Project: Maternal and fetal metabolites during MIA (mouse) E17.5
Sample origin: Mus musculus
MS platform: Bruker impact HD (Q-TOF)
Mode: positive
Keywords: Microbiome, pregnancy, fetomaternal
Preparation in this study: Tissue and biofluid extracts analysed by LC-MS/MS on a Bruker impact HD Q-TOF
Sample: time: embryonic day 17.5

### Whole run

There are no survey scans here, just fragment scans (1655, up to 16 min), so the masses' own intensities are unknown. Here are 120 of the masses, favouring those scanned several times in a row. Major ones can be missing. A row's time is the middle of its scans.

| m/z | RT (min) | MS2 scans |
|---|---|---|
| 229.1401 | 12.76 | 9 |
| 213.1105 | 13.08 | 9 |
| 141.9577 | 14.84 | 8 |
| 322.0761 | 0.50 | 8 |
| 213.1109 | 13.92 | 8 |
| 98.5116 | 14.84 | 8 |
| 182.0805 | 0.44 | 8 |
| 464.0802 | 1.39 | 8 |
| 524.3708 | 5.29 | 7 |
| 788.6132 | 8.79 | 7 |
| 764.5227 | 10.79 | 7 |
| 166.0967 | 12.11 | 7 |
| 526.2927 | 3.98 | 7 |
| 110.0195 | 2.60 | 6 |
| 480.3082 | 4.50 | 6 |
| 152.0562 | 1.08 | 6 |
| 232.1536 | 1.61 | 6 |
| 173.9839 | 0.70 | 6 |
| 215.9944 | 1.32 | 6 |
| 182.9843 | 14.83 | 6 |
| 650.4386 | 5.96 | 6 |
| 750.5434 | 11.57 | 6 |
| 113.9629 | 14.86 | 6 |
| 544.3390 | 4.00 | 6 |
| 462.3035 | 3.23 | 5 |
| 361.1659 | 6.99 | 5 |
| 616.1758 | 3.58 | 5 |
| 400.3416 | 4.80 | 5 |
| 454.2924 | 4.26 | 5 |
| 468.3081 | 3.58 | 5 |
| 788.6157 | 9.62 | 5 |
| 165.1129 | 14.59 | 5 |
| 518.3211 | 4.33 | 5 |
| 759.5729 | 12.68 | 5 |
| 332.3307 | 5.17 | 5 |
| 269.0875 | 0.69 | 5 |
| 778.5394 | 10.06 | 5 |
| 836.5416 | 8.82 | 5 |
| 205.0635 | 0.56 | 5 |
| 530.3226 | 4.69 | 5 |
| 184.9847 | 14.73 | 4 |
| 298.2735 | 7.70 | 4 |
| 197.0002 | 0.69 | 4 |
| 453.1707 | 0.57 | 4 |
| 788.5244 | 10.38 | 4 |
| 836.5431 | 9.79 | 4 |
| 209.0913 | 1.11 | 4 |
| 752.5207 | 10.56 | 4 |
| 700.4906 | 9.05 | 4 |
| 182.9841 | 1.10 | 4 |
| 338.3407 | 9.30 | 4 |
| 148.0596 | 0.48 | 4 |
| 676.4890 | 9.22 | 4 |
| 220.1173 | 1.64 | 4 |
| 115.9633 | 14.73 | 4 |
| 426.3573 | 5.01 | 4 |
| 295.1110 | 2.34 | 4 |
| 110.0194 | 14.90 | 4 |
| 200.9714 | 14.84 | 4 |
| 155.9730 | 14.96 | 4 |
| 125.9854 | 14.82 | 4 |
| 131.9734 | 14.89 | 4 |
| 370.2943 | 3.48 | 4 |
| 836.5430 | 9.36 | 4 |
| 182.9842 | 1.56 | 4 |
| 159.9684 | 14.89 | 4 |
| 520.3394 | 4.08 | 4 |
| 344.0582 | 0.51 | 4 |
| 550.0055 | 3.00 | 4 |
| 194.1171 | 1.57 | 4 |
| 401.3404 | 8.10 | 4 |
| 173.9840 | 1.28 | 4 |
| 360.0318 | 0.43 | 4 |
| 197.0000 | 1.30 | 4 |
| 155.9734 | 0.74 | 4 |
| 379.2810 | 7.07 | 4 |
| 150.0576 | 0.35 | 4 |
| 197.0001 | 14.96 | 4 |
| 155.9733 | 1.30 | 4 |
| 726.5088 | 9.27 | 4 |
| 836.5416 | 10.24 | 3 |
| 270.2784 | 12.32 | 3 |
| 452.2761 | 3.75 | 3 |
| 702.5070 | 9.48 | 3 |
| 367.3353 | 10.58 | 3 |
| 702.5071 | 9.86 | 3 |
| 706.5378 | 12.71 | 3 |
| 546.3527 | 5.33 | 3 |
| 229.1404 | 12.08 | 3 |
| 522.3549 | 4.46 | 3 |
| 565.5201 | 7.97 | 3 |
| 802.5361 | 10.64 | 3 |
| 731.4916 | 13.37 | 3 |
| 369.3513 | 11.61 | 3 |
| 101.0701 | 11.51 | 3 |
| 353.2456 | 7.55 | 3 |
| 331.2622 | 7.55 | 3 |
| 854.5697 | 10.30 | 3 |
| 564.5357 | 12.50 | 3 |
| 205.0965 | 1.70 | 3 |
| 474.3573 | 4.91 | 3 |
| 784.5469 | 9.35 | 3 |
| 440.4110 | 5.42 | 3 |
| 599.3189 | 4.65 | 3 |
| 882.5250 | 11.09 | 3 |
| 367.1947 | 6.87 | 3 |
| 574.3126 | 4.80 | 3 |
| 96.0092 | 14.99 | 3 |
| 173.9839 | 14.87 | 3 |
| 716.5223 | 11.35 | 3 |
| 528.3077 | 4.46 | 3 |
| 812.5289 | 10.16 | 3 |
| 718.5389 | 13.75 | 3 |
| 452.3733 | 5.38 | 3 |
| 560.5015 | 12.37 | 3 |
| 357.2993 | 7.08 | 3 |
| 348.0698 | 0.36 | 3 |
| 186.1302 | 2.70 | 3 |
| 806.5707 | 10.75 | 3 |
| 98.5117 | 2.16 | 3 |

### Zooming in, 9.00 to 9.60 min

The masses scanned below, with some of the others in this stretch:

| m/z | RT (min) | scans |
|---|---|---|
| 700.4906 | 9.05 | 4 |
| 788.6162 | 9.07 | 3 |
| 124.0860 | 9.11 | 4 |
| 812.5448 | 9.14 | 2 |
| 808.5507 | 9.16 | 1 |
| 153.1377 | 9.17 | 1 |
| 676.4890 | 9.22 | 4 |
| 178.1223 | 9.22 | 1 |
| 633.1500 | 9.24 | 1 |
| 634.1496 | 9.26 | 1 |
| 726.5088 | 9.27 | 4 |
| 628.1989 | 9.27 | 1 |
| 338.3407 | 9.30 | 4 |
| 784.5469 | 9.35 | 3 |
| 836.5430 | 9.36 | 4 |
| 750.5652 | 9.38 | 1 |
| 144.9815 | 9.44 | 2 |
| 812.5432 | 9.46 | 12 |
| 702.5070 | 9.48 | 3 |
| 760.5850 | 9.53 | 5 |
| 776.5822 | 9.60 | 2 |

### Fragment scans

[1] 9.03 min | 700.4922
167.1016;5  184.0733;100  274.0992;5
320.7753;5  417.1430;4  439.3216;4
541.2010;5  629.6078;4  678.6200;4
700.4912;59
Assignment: Lipid: PC 30:3 (C38H70NO8P, [M+H]+).
Peaks: 700.4912 = precursor | 184.0733 = C5H15NO4P+

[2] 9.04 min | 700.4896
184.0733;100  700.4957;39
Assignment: phosphatidylcholine; PC 30:3; C38H70NO8P; [M+H]+.
Peaks: 700.4957 = precursor | 184.0733 = C5H15NO4P+

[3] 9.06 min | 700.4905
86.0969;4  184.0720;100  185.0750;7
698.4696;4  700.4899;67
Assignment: C38H71NO8P+; most likely C38H70NO8P as [M+H]+. No structure assigned. (p = 0.86). Likely class: Glycerophospholipids. A better scan would help confirm this.
Peaks: 700.4899 = precursor | 184.0720 = C5H15NO4P+ | 86.0969 = C5H12N+

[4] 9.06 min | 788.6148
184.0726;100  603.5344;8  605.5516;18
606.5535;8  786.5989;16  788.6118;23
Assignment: Fragments are those of a phosphatidylcholine. Mass fits PC 36:1, C44H86NO8P, as [M+H]+. Sum composition; the individual chains are not resolved.
Peaks: 788.6118 = precursor | 605.5516 = C42H71NO+• | 603.5344 = C39H71O4+ | 184.0726 = C5H15NO4P+

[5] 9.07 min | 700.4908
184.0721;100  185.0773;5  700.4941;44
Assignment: phosphatidylcholine; PC 30:3; C38H70NO8P; [M+H]+.
Peaks: 700.4941 = precursor | 184.0721 = C5H15NO4P+

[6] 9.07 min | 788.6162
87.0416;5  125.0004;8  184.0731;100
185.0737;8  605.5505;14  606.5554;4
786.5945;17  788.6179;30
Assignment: Lipid: PC 36:1 (C44H86NO8P, [M+H]+).
Peaks: 788.6179 = precursor | 184.0731 = C5H15NO4P+

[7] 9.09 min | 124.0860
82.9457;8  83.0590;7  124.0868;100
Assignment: Likely inorganic or metal-containing ion. A better scan would help confirm this. (p = 0.73)

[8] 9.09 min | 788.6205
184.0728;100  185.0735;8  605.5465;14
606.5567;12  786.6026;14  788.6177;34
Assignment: C44H87NO8P+; most likely C44H86NO8P as [M+H]+. No structure assigned. (p = 0.90). Likely class: Glycerophospholipids.
Peaks: 788.6177 = precursor | 605.5465 = C39H73O4+ (loss of C5H14NO4P) | 184.0728 = C5H15NO4P+

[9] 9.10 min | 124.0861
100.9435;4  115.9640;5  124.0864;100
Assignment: The ion is C6H10N3+. A better scan would help confirm this.

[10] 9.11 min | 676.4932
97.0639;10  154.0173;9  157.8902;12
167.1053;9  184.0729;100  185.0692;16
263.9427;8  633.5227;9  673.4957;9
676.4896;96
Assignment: [M+H]+ of PC 28:1, C36H70NO8P (rule-based lipid annotation).
Peaks: 676.4896 = precursor | 184.0729 = C5H15NO4P+ | 167.1053 = C10H15O2+ | 97.0639 = C6H9O+

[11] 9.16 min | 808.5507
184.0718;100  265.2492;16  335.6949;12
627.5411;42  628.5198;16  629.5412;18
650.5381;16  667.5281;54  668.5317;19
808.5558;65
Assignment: Losses from the precursor: C2H8NO4P to 667.5281.

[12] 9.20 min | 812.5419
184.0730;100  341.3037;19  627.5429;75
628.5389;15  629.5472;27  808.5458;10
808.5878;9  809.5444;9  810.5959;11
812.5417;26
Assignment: Likely the lipid PS 38:4 (C44H78NO10P, [M+H]+). (p = 0.74).
Peaks: 812.5417 = precursor | 629.5472 = C41H73O4+ (loss of C3H6NO6P) | 628.5389 = C37H75NO4P+ (loss of C7H4O6) | 627.5429 = C38H76O4P+ (loss of C6H3NO6) | 341.3037 = C21H41O3+ | 184.0730 = C5H15NO4P+

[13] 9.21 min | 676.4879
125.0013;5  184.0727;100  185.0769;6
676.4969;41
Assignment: PC 28:1, C36H70NO8P, [M+H]+; phosphatidylcholine by its class-specific fragments. Sum composition; the individual chains are not resolved.
Peaks: 676.4969 = precursor | 184.0727 = C5H15NO4P+

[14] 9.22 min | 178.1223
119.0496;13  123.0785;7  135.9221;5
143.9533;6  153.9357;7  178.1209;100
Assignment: The ion is C11H16NO+. A better scan would help confirm this.

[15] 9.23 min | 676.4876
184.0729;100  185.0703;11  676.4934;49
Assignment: Level 3: PC 28:1 | C36H70NO8P | [M+H]+. Only the total of carbons and double bonds is known.
Peaks: 676.4934 = precursor | 184.0729 = C5H15NO4P+

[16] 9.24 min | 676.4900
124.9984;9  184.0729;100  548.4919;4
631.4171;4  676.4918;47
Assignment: [M+H]+ of PC 28:1, C36H70NO8P (rule-based lipid annotation).
Peaks: 676.4918 = precursor | 184.0729 = C5H15NO4P+ | 124.9984 = C2H6O4P+

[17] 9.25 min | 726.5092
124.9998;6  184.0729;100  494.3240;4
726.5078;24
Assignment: PC 32:4, C40H72NO8P, [M+H]+; phosphatidylcholine by its class-specific fragments.
Peaks: 726.5078 = precursor | 494.3240 = C24H49NO7P+ | 184.0729 = C5H15NO4P+ | 124.9998 = C2H6O4P+

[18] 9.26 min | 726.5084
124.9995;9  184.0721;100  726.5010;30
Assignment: phosphatidylcholine; PC 32:4; C40H72NO8P; [M+H]+.
Peaks: 726.5010 = precursor | 184.0721 = C5H15NO4P+ | 124.9995 = C2H6O4P+

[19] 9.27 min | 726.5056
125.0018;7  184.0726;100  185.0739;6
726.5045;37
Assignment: PC 32:4, C40H72NO8P, [M+H]+; phosphatidylcholine by its class-specific fragments.
Peaks: 726.5045 = precursor | 184.0726 = C5H15NO4P+

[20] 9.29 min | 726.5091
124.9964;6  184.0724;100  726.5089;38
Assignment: PC 32:4, C40H72NO8P, [M+H]+; phosphatidylcholine by its class-specific fragments.
Peaks: 726.5089 = precursor | 184.0724 = C5H15NO4P+

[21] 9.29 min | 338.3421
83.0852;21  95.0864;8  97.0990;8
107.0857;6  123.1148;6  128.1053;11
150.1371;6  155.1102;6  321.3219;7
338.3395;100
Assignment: Best ion formula, uncertain: C22H44NO+. A better scan would help confirm this.

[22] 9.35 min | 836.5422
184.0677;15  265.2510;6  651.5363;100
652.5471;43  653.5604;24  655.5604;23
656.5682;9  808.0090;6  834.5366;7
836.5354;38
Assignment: Level 3: PS 40:6 | C46H78NO10P | [M+H]+.
Peaks: 836.5354 = precursor | 652.5471 = C39H74NO6+ (loss of C7H5O4P) | 265.2510 = C18H33O+

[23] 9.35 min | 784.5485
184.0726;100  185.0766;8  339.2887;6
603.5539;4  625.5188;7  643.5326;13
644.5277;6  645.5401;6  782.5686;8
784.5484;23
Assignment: Best ion formula, uncertain: C43H79NO9P+. (p = 0.79). Likely class: Glycerophospholipids.
Peaks: 784.5484 = precursor | 645.5401 = C41H73O5+ (loss of C2H6NO4P) | 625.5188 = C41H69O4+ | 603.5539 = C36H75O6+ (loss of C7H4NO3P) | 339.2887 = C21H39O3+ | 184.0726 = C5H15NO4P+

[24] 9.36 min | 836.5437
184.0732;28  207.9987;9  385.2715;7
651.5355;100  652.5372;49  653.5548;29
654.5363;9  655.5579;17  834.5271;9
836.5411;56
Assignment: Level 3: PS 40:6 | C46H78NO10P | [M+H]+. Sum composition; the individual chains are not resolved.

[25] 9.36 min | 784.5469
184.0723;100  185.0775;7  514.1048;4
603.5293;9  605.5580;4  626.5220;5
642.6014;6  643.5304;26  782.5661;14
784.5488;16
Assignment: Best ion formula, uncertain: C43H79NO9P+. (p = 0.79). Likely class: Glycerophospholipids.
Peaks: 784.5488 = precursor | 643.5304 = C41H71O5+ (loss of C2H8NO4P) | 626.5220 = C37H73NO4P+ (loss of C6H6O5) | 184.0723 = C5H15NO4P+

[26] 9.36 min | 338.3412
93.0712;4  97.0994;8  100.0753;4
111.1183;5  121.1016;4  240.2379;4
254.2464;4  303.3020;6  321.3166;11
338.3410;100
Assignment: The ion is C22H44NO+.

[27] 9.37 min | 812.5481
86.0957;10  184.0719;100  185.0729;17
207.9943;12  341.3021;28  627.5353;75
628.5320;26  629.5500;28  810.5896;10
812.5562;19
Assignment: Fragments with one fitting formula: 86.0957 C5H12N+.

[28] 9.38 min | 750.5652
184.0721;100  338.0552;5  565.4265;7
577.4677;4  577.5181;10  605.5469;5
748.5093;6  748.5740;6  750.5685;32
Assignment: Tentatively the lipid PS O-34:0 (C40H80NO9P, [M+H]+). (p = 0.56).
Peaks: 750.5685 = precursor | 605.5469 = C39H73O4+ | 577.5181 = C37H69O4+ | 184.0721 = C5H15NO4P+

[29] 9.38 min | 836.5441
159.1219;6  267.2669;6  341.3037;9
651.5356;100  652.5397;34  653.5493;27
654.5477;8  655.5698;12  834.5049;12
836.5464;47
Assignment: Fragments are those of a phosphatidylserine. Mass fits PS 40:6, C46H78NO10P, as [M+H]+.
Peaks: 836.5464 = precursor | 653.5493 = C43H73O4+ (loss of C3H6NO6P) | 341.3037 = C21H41O3+ | 267.2669 = C18H35O+

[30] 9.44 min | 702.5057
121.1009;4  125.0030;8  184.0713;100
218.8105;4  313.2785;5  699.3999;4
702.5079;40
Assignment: Best ion formula, uncertain: C38H73NO8P+.

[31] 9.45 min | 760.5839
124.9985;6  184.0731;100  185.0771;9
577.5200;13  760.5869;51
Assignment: PC 34:1, C42H82NO8P, [M+H]+; phosphatidylcholine by its class-specific fragments. Sum composition; the individual chains are not resolved.
Peaks: 760.5869 = precursor | 184.0731 = C5H15NO4P+ | 124.9985 = C2H6O4P+

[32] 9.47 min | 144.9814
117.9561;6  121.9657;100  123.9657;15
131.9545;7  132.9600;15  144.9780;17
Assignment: Best ion formula, uncertain: C2H7ClO3P+. Some main peaks are unassigned, so the spectrum may be mixed.

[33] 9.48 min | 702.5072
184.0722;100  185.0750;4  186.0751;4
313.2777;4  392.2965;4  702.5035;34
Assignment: [M+H]+ of PC 30:2, C38H72NO8P (rule-based lipid annotation).
Peaks: 702.5035 = precursor | 184.0722 = C5H15NO4P+

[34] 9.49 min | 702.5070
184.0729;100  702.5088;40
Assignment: PC 30:2, C38H72NO8P, [M+H]+; phosphatidylcholine by its class-specific fragments.
Peaks: 702.5088 = precursor | 184.0729 = C5H15NO4P+

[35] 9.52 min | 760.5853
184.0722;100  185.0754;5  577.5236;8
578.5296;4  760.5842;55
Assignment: [M+H]+ of PC 34:1, C42H82NO8P (rule-based lipid annotation). Only the total of carbons and double bonds is known.
Peaks: 760.5842 = precursor | 578.5296 = C40H68NO+ | 184.0722 = C5H15NO4P+

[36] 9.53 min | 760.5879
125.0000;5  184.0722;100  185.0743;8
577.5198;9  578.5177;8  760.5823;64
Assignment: PC 34:1, C42H82NO8P, [M+H]+; phosphatidylcholine by its class-specific fragments. Sum composition; the individual chains are not resolved.
Peaks: 760.5823 = precursor | 184.0722 = C5H15NO4P+ | 125.0000 = C2H6O4P+

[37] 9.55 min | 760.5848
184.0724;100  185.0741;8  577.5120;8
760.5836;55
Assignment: [M+H]+ of PC 34:1, C42H82NO8P (rule-based lipid annotation). Sum composition; the individual chains are not resolved.
Peaks: 760.5836 = precursor | 184.0724 = C5H15NO4P+

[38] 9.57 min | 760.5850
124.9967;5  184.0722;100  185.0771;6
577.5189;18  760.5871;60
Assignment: [M+H]+ of PC 34:1, C42H82NO8P (rule-based lipid annotation). Sum composition; the individual chains are not resolved.
Peaks: 760.5871 = precursor | 577.5189 = C37H69O4+ (loss of C5H14NO4P) | 184.0722 = C5H15NO4P+

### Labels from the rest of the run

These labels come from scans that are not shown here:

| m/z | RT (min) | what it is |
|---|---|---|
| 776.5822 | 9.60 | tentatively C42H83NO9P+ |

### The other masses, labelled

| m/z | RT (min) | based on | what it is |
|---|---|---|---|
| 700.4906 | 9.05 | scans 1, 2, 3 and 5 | PC 30:3, C38H70NO8P [M+H]+ |
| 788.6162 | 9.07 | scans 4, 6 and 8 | PC 36:1, C44H86NO8P [M+H]+ |
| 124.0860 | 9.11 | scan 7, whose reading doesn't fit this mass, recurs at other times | unassigned (perhaps background, or a peak's tail) |
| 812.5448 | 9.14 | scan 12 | likely PS 38:4, C44H78NO10P [M+H]+ |
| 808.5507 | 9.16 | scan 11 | unassigned |
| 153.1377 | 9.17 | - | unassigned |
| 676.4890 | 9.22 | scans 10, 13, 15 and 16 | PC 28:1, C36H70NO8P [M+H]+ |
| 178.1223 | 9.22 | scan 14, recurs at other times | probably C11H16NO+ (perhaps background, or a peak's tail) |
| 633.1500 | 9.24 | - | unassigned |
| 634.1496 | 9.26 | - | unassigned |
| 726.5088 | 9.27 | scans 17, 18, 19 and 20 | PC 32:4, C40H72NO8P [M+H]+ |
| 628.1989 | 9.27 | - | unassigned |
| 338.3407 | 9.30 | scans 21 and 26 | tentatively C22H44NO+ |
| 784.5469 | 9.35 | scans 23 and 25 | tentatively C43H79NO9P+ |
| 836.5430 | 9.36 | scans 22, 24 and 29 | PS 40:6, C46H78NO10P [M+H]+ |
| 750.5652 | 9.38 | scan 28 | tentatively PS O-34:0, C40H80NO9P [M+H]+ |
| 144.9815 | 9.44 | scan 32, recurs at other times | tentatively C2H7ClO3P+ (the spectrum may be mixed) (perhaps background, or a peak's tail) |
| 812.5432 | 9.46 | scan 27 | unassigned |
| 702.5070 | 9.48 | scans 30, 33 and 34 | PC 30:2, C38H72NO8P [M+H]+ |
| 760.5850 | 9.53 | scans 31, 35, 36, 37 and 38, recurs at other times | PC 34:1, C42H82NO8P [M+H]+ (perhaps background, or a peak's tail) |